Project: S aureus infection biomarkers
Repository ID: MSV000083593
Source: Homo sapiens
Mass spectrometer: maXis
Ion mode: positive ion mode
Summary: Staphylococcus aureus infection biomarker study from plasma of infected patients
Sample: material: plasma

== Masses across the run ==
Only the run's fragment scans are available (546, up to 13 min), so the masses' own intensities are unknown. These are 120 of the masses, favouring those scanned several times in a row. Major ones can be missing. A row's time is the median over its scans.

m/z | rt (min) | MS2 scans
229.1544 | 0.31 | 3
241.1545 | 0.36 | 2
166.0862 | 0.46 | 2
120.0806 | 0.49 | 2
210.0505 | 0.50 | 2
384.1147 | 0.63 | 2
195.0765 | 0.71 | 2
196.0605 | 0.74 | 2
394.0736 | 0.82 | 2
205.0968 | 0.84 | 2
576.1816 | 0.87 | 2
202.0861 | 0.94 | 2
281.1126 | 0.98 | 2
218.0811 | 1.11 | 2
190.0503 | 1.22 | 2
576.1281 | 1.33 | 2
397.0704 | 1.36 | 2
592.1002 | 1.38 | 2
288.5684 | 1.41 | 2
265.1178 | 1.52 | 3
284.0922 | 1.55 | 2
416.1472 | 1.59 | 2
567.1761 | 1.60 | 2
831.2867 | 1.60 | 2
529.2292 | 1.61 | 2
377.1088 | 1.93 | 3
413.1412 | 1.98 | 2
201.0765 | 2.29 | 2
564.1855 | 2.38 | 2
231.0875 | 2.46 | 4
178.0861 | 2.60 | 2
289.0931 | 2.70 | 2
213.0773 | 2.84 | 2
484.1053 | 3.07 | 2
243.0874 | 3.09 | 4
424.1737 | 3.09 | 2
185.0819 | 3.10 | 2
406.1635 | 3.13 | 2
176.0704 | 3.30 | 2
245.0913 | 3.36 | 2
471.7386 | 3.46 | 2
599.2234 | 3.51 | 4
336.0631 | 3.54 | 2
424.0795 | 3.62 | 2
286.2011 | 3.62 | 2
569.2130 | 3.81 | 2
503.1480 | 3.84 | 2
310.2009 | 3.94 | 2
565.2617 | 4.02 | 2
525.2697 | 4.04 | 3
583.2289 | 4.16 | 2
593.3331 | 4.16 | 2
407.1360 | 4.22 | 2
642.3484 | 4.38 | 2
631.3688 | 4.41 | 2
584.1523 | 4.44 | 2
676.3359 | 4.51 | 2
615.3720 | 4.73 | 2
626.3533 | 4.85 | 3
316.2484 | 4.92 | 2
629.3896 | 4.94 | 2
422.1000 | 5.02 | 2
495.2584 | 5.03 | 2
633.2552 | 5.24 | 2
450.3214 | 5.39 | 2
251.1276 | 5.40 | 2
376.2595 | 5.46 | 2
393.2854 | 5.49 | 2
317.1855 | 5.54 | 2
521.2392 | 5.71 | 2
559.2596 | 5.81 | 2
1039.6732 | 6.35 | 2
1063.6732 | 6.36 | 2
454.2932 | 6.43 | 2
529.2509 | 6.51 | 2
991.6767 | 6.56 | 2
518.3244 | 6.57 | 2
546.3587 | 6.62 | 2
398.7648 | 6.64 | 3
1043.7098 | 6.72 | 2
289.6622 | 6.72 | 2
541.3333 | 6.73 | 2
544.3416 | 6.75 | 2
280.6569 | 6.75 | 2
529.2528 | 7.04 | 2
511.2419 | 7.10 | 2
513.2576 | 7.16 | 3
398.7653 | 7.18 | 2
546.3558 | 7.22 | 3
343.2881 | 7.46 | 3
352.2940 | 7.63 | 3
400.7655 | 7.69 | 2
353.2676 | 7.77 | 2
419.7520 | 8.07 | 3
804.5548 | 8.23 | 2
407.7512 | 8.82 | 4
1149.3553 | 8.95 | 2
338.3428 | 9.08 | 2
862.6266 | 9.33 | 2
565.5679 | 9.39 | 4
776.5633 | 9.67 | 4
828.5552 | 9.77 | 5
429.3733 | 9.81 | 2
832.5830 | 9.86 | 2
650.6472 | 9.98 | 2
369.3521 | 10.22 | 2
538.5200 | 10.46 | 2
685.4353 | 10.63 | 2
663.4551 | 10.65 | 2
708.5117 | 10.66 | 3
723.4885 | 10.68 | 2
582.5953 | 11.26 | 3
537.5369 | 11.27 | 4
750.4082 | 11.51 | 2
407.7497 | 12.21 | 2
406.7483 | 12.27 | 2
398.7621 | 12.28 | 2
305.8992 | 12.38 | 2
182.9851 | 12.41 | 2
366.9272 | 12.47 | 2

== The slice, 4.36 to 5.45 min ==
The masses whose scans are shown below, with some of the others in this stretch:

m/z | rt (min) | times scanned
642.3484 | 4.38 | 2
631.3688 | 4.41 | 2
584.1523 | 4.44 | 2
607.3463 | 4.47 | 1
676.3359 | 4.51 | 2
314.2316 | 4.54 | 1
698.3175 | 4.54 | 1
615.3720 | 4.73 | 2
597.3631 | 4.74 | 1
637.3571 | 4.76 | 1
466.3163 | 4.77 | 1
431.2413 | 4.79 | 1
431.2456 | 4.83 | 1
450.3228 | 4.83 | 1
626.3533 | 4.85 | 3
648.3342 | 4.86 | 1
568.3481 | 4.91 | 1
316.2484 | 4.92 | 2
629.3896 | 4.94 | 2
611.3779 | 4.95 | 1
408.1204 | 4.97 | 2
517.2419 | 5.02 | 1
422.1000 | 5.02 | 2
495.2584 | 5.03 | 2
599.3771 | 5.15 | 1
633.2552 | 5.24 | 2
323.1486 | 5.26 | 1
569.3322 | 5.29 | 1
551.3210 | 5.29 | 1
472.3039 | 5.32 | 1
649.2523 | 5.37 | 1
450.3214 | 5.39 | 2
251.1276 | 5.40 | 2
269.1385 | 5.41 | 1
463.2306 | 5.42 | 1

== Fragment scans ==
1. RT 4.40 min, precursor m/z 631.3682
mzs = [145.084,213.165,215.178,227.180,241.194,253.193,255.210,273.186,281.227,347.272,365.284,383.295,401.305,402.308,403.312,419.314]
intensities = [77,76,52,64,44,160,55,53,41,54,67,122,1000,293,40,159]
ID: C32H55O12+; most likely C32H54O12 as [M+H]+. No structure assigned.
Peak assignments: 213.165 = C16H21+; 215.178 = C16H23+; 227.180 = C17H23+; 241.194 = C18H25+; 253.193 = C19H25+; 255.210 = C19H27+; 273.186 = C18H25O2+; 281.227 = C21H29+; 401.305 = C26H41O3+; 419.314 = C26H43O4+

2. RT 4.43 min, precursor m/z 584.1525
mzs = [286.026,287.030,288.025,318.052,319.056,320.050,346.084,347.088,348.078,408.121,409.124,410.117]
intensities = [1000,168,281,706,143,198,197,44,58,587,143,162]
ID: C26H31ClNO12+; most likely C26H30ClNO12 as [M+H]+. No structure assigned. Likely class: Organooxygen compounds.
Possible structures for C26H30ClNO12 [M+H]+ (probability): CCOC(=O)c1c(COCCOC2OC(C(=O)O)C(O)C(O)C2O)nc(C)c(C(=O)OC)c1-c1ccccc1Cl (in silico), p=11%; something else, p=89%
Peak assignments: 286.026 = C15H9ClNO3+; 318.052 = C16H13ClNO4+; 346.084 = C18H17ClNO4+; 408.121 = C20H23ClNO6+; 410.117 = C23H21ClNO4+

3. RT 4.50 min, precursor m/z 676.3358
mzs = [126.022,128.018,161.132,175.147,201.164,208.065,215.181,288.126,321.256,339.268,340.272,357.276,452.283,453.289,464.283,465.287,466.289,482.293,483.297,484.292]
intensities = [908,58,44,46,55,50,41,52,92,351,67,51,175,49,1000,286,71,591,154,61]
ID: C32H54NO12S+; most likely C32H53NO12S as [M+H]+. No structure assigned. Likely class: Steroids and steroid derivatives.
Possible structures for C32H53NO12S [M+H]+ (probability): CC(CCC(=O)NCCS(=O)(=O)O)C1CCC2C3CCC4CC(OC5OC(C(=O)O)C(O)C(O)C5O)CCC4(CO)C3CCC12C (in silico), p=5%; CC(CCC(=O)NCCS(=O)(=O)O)C1CCC2C3C(OC4OC(C(=O)O)C(O)C(O)C4O)CC4CC(O)CCC4(C)C3CCC12C (in silico), p=4%; CC(CCC(=O)NCCS(=O)(=O)O)C1CCC2C3CC(O)C4CC(OC5OC(C(=O)O)C(O)C(O)C5O)CCC4(C)C3CCC12C, p=3%; something else, p=88%
Peak assignments: 126.022 = C2H8NO3S+; 128.018 = CH6NO6+; 161.132 = C12H17+; 175.147 = C13H19+; 201.164 = C15H21+; 208.065 = C7H14NO4S+; 215.181 = C16H23+; 288.126 = C13H22NO4S+; 321.256 = C24H33+; 339.268 = C24H35O+; 357.276 = C24H37O2+

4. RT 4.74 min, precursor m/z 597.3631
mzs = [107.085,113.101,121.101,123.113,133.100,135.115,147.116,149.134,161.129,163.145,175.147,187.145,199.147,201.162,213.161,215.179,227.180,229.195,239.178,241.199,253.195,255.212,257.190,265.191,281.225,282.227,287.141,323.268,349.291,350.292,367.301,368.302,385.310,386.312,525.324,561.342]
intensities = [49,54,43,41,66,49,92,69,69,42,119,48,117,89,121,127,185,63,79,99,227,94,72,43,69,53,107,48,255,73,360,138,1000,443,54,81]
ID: Ion formula C32H53O10+; adduct and structure open. Likely class: Steroids and steroid derivatives.
Peak assignments: 107.085 = C8H11+; 121.101 = C9H13+; 133.100 = C10H13+; 147.116 = C11H15+; 175.147 = C13H19+; 199.147 = C15H19+; 201.162 = C15H21+; 215.179 = C16H23+; 227.180 = C17H23+; 229.195 = C17H25+; 239.178 = C18H23+; 253.195 = C19H25+; 255.212 = C19H27+; 257.190 = C18H25O+; 281.225 = C21H29+; 367.301 = C26H39O+; 385.310 = C26H41O2+; 525.324 = C32H45O6+; 561.342 = C32H49O8+

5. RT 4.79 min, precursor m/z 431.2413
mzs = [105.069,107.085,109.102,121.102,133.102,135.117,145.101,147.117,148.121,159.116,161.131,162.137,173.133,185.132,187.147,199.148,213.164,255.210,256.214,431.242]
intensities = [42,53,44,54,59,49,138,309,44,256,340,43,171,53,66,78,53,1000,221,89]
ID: [M+H-2H2O]+ of C25H38O8; probably Androsterone glucuronide, CC12CCC3C(CCC4CC(OC5OC(C(=O)O)C(O)C(O)C5O)CCC43C)C1CCC2=O or a near isomer.
Peak assignments: 105.069 = C8H9+; 107.085 = C8H11+; 109.102 = C8H13+; 121.102 = C9H13+; 133.102 = C10H13+; 135.117 = C10H15+; 145.101 = C11H13+; 147.117 = C11H15+; 159.116 = C12H15+; 161.131 = C12H17+; 173.133 = C13H17+; 185.132 = C14H17+; 187.147 = C14H19+; 199.148 = C15H19+; 213.164 = C16H21+; 255.210 = C19H27+; 431.242 = C25H35O6+ (precursor)

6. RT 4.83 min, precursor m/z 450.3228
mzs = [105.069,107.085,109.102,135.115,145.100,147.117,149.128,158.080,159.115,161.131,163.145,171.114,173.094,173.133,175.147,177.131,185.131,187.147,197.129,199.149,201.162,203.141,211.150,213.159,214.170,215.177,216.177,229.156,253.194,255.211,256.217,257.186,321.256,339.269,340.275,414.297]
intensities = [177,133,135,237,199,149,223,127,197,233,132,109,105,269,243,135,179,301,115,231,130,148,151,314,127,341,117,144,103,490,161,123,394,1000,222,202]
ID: Tentative: glycodeoxycholic acid (C26H43NO5, [M+H]+), CC(CCC(=O)NCC(=O)O)C1CCC2C3CCC4CC(O)CCC4(C)C3CC(O)C12C, or a close isomer. The spectrum does not separate it from Glycohyodeoxycholic acid (CC(CCC(=O)NCC(=O)O)C1CCC2C3CC(O)C4CC(O)CCC4(C)C3CCC12C). Belongs to Lipids and lipid-like molecules / Steroids and steroid derivatives.
Peak assignments: 107.085 = C8H11+; 145.100 = C11H13+; 147.117 = C11H15+; 158.080 = C7H12NO3+; 173.133 = C13H17+; 175.147 = C13H19+; 185.131 = C14H17+; 187.147 = C14H19+; 199.149 = C15H19+; 321.256 = C24H33+; 339.269 = C24H35O+; 414.297 = C26H40NO3+

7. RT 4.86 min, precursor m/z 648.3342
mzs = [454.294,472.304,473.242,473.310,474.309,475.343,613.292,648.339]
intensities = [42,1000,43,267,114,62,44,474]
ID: C32H51NNaO11+; most likely C32H51NO11 as [M+Na]+. No structure assigned. Likely class: Steroids and steroid derivatives.
Possible structures for C32H51NO11 [M+Na]+ (probability): Glycochenodeoxycholic acid 3-glucuronide, CC(CCC(=O)NCC(=O)O)C1CCC2C3C(O)CC4CC(OC5OC(C(=O)O)C(O)C(O)C5O)CCC4(C)C3CCC12C, p=14%; CC(CCC(=O)NCC(=O)O)C1CCC2C3CCC4CC(OC5OC(C(=O)O)C(O)C(O)C5O)CCC4(C)C3CC(O)C12C (in silico), p=10%; something else, p=76%
Peak assignments: 472.304 = C26H43NNaO5+; 475.343 = C29H47O5+; 648.339 = C32H51NNaO11+ (precursor)

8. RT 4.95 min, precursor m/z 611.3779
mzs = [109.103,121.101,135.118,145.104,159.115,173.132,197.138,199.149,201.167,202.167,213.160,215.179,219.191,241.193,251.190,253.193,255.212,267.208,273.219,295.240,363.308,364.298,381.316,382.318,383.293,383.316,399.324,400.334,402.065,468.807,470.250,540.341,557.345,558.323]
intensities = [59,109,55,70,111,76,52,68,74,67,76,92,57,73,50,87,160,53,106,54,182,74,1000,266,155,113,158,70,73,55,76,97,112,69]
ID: Ion formula C33H55O10+; adduct and structure open. Likely class: Steroids and steroid derivatives.
Peak assignments: 121.101 = C9H13+; 173.132 = C13H17+; 199.149 = C15H19+; 215.179 = C16H23+; 255.212 = C19H27+; 295.240 = C22H31+; 363.308 = C20H43O5+; 381.316 = C27H41O+; 383.293 = C26H39O2+; 383.316 = C23H43O4+; 399.324 = C27H43O2+; 557.345 = C33H49O7+

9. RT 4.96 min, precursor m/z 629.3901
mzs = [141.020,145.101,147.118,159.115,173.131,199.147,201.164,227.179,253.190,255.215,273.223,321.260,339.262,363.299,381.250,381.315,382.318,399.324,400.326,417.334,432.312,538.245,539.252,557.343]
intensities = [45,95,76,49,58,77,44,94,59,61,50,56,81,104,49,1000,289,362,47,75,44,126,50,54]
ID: C33H57O11+; most likely C33H56O11 as [M+H]+. No structure assigned. Much of the strong signal is not assigned to this ion.

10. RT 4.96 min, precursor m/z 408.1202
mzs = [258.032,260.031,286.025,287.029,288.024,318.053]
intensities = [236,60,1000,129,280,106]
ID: Tentatively CCOC(=O)c1c(COCCO)nc(C)c(C(=O)OC)c1-c1ccccc1Cl (C20H22ClNO6, [M+H]+).
Possible structures for C20H22ClNO6 [M+H]+ (probability): CCOC(=O)c1c(COCCO)nc(C)c(C(=O)OC)c1-c1ccccc1Cl, p=60%; something else, p=40%
Peak assignments: 258.032 = C14H9ClNO2+; 260.031 = C10H11ClNO5+; 286.025 = C12H11ClO6+•; 318.053 = C16H13ClNO4+

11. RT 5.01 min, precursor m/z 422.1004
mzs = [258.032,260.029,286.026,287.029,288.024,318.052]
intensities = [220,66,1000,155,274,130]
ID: Likely O-Des[2-aminoethyl]-O-carboxymethyl dehydroamlodipine, CCOC(=O)c1c(COCC(=O)O)nc(C)c(C(=O)OC)c1-c1ccccc1Cl (C20H20ClNO7, [M+H]+).
Possible structures for C20H20ClNO7 [M+H]+ (probability): O-Des[2-aminoethyl]-O-carboxymethyl dehydroamlodipine, CCOC(=O)c1c(COCC(=O)O)nc(C)c(C(=O)OC)c1-c1ccccc1Cl, p=88%; something else, p=12%
Peak assignments: 258.032 = C14H9ClNO2+; 286.026 = C15H9ClNO3+; 318.052 = C16H13ClNO4+

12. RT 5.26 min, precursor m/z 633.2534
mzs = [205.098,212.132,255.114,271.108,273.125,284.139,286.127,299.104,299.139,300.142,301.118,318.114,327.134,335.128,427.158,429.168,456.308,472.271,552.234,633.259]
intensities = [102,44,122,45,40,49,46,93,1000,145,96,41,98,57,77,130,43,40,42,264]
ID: Tentative composition C33H37N4O9+.
Peak assignments: 205.098 = C11H13N2O2+; 255.114 = C15H15N2O2+; 271.108 = C15H15N2O3+; 273.125 = C15H17N2O3+; 284.139 = C16H18N3O2+; 299.104 = C16H15N2O4+; 299.139 = C17H19N2O3+; 301.118 = C16H17N2O4+; 327.134 = C18H19N2O4+; 552.234 = C29H34N3O8+; 633.259 = C33H37N4O9+ (precursor)

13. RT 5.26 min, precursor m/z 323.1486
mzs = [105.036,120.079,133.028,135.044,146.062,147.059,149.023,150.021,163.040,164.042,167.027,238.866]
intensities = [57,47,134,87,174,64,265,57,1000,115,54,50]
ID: C17H23O6+; most likely C17H22O6 as [M+H]+. No structure assigned.
Peak assignments: 133.028 = C8H5O2+; 135.044 = C8H7O2+; 149.023 = C8H5O3+; 163.040 = C9H7O3+

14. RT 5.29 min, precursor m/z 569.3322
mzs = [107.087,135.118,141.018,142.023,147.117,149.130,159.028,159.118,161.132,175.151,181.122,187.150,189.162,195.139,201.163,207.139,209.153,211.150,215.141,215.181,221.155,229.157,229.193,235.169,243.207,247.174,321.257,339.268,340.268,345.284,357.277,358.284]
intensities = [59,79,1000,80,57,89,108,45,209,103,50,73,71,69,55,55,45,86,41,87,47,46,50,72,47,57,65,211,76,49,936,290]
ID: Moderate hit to 23-carboxy-7-hydroxy-24-norcholan-3-yl b-D-glucopyranosiduronic acid, CC(CCC(=O)O)C1CCC2C3C(O)CC4CC(OC5OC(C(=O)O)C(O)C(O)C5O)CCC4(C)C3CCC12C; C30H48O10 as [M+H]+. The formula is firmer than the structure. The spectrum does not separate it from CC(CCC(=O)O)C1CCC2C3CCC4CC(OC5OC(C(=O)O)C(O)C(O)C5O)CCC4(C)C3CC(O)C12C. (Steroids and steroid derivatives).
Peak assignments: 107.087 = C8H11+; 135.118 = C10H15+; 141.018 = C6H5O4+; 147.117 = C11H15+; 159.028 = C6H7O5+; 159.118 = C12H15+; 161.132 = C12H17+; 181.122 = C11H17O2+; 195.139 = C12H19O2+; 201.163 = C15H21+; 207.139 = C13H19O2+; 215.181 = C16H23+; 221.155 = C14H21O2+; 229.193 = C17H25+; 235.169 = C15H23O2+; 339.268 = C24H35O+; 357.277 = C24H37O2+

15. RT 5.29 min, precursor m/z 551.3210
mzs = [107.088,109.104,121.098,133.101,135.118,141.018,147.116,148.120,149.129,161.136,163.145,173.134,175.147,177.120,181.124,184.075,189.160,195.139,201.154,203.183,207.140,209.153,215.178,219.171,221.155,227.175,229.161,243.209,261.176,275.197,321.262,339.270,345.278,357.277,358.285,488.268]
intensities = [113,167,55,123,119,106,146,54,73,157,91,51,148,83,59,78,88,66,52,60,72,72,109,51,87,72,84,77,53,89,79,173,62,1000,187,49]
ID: Appears at about the same time as scan 14, and together they fit one molecule, C30H48O10, as [M+H]+ there and [M+H-H2O]+ here. So this ion is probably C30H47O9+.
Peak assignments: 133.101 = C10H13+; 141.018 = C6H5O4+; 147.116 = C11H15+; 175.147 = C13H19+; 195.139 = C12H19O2+; 209.153 = C13H21O2+; 215.178 = C16H23+; 221.155 = C14H21O2+; 321.262 = C17H37O5+; 339.270 = C24H35O+; 345.278 = C23H37O2+; 357.277 = C24H37O2+; 358.285 = C24H38O2+•

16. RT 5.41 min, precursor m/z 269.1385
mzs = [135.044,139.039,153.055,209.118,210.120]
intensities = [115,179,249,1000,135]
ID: Tentatively CCCCCc1oc(CCC(=O)O)c(C(=O)O)c1C (C14H20O5, [M+H]+).
Possible structures for C14H20O5 [M+H]+ (probability): CCCCCc1oc(CCC(=O)O)c(C(=O)O)c1C, p=61%; something else, p=39%
Peak assignments: 135.044 = C8H7O2+; 139.039 = C7H7O3+; 153.055 = C8H9O3+; 209.118 = C12H17O3+

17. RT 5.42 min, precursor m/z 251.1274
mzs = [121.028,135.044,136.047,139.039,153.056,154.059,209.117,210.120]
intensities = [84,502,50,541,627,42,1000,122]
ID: Elutes with scan 16, and together they fit one molecule, C14H20O5, as [M+H]+ there and [M+H-H2O]+ here. That would make the ion C14H19O4+.
Peak assignments: 121.028 = C7H5O2+; 135.044 = C8H7O2+; 139.039 = C7H7O3+; 153.056 = C8H9O3+; 209.117 = C12H17O3+

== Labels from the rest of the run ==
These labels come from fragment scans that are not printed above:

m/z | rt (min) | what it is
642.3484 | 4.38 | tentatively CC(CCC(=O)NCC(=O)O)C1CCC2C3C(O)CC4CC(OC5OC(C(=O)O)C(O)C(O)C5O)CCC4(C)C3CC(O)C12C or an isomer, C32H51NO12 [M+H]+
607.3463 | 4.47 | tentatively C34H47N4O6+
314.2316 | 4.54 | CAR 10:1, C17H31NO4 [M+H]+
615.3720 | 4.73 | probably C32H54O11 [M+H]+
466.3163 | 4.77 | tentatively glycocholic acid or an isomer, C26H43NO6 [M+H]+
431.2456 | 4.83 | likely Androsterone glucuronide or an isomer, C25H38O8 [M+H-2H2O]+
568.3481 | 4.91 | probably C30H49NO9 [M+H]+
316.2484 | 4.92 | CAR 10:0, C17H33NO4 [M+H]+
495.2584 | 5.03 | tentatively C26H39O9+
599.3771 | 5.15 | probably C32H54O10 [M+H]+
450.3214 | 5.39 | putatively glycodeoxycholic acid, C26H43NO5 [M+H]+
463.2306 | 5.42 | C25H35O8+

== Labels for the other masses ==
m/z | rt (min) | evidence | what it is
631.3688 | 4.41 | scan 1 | probably C32H54O12 [M+H]+
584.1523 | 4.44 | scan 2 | probably C26H30ClNO12 [M+H]+
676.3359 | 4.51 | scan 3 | probably C32H53NO12S [M+H]+
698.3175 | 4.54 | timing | probably [M+Na]+ of the molecule that gives 676.3359 (C32H53NO12S)
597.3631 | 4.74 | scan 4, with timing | probably [M+H-H2O]+ of the molecule that gives 615.3720 (C32H54O11)
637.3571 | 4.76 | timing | probably [M+Na]+ of the molecule that gives 615.3720 (C32H54O11)
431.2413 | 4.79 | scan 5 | likely Androsterone glucuronide or an isomer, C25H38O8 [M+H-2H2O]+
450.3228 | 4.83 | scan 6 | tentatively glycodeoxycholic acid or an isomer, C26H43NO5 [M+H]+
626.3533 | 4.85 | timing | probably [M+H]+ of the molecule that gives 648.3342 (C32H51NO11)
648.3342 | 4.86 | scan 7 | probably C32H51NO11 [M+Na]+
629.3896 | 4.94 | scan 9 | probably C33H56O11 [M+H]+ (the spectrum may be mixed)
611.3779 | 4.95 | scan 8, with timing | probably [M+H-H2O]+ of the molecule that gives 629.3896 (C33H56O11)
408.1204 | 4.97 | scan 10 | tentatively CCOC(=O)c1c(COCCO)nc(C)c(C(=O)OC)c1-c1ccccc1Cl, C20H22ClNO6 [M+H]+
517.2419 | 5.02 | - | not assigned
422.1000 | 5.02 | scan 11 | likely O-Des[2-aminoethyl]-O-carboxymethyl dehydroamlodipine, C20H20ClNO7 [M+H]+
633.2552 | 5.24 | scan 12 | tentatively C33H37N4O9+
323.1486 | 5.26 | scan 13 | probably C17H22O6 [M+H]+
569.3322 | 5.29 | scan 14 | tentatively 23-carboxy-7-hydroxy-24-norcholan-3-yl b-D-glucopyranosiduronic acid or an isomer, C30H48O10 [M+H]+
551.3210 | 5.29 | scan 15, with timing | probably [M+H-H2O]+ of the molecule that gives 569.3322 (C30H48O10)
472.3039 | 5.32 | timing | probably [M+Na]+ of the molecule that gives 450.3214 (putatively glycodeoxycholic acid)
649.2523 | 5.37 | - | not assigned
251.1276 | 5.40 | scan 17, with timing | probably [M+H-H2O]+ of the molecule that gives 269.1385 (tentatively CCCCCc1oc(CCC(=O)O)c(C(=O)O)c1C)
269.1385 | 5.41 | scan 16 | tentatively CCCCCc1oc(CCC(=O)O)c(C(=O)O)c1C, C14H20O5 [M+H]+

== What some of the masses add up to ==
- At 4.51 min, 2 masses probably come from one molecule, C32H53NO12S: 676.3359 [M+H]+ and 698.3175 [M+Na]+.
- At 4.73 min, 3 masses probably come from one molecule, C32H54O11: 615.3720 [M+H]+, 637.3571 [M+Na]+ and 597.3631 [M+H-H2O]+.
- At 4.86 min, 2 masses probably come from one molecule, C32H51NO11: 648.3342 [M+Na]+ and 626.3533 [M+H]+.
- At 4.94 min, 2 masses probably come from one molecule, C33H56O11: 629.3896 [M+H]+ and 611.3779 [M+H-H2O]+.
- At 5.29 min, 2 masses probably come from one molecule, tentatively 23-carboxy-7-hydroxy-24-norcholan-3-yl b-D-glucopyranosiduronic acid or an isomer (C30H48O10): 569.3322 [M+H]+ and 551.3210 [M+H-H2O]+.
- At 5.39 min, 2 masses probably come from one molecule, putatively glycodeoxycholic acid (C26H43NO5): 450.3214 [M+H]+ and 472.3039 [M+Na]+.
- At 5.41 min, 2 masses probably come from one molecule, tentatively CCCCCc1oc(CCC(=O)O)c(C(=O)O)c1C (C14H20O5): 269.1385 [M+H]+ and 251.1276 [M+H-H2O]+.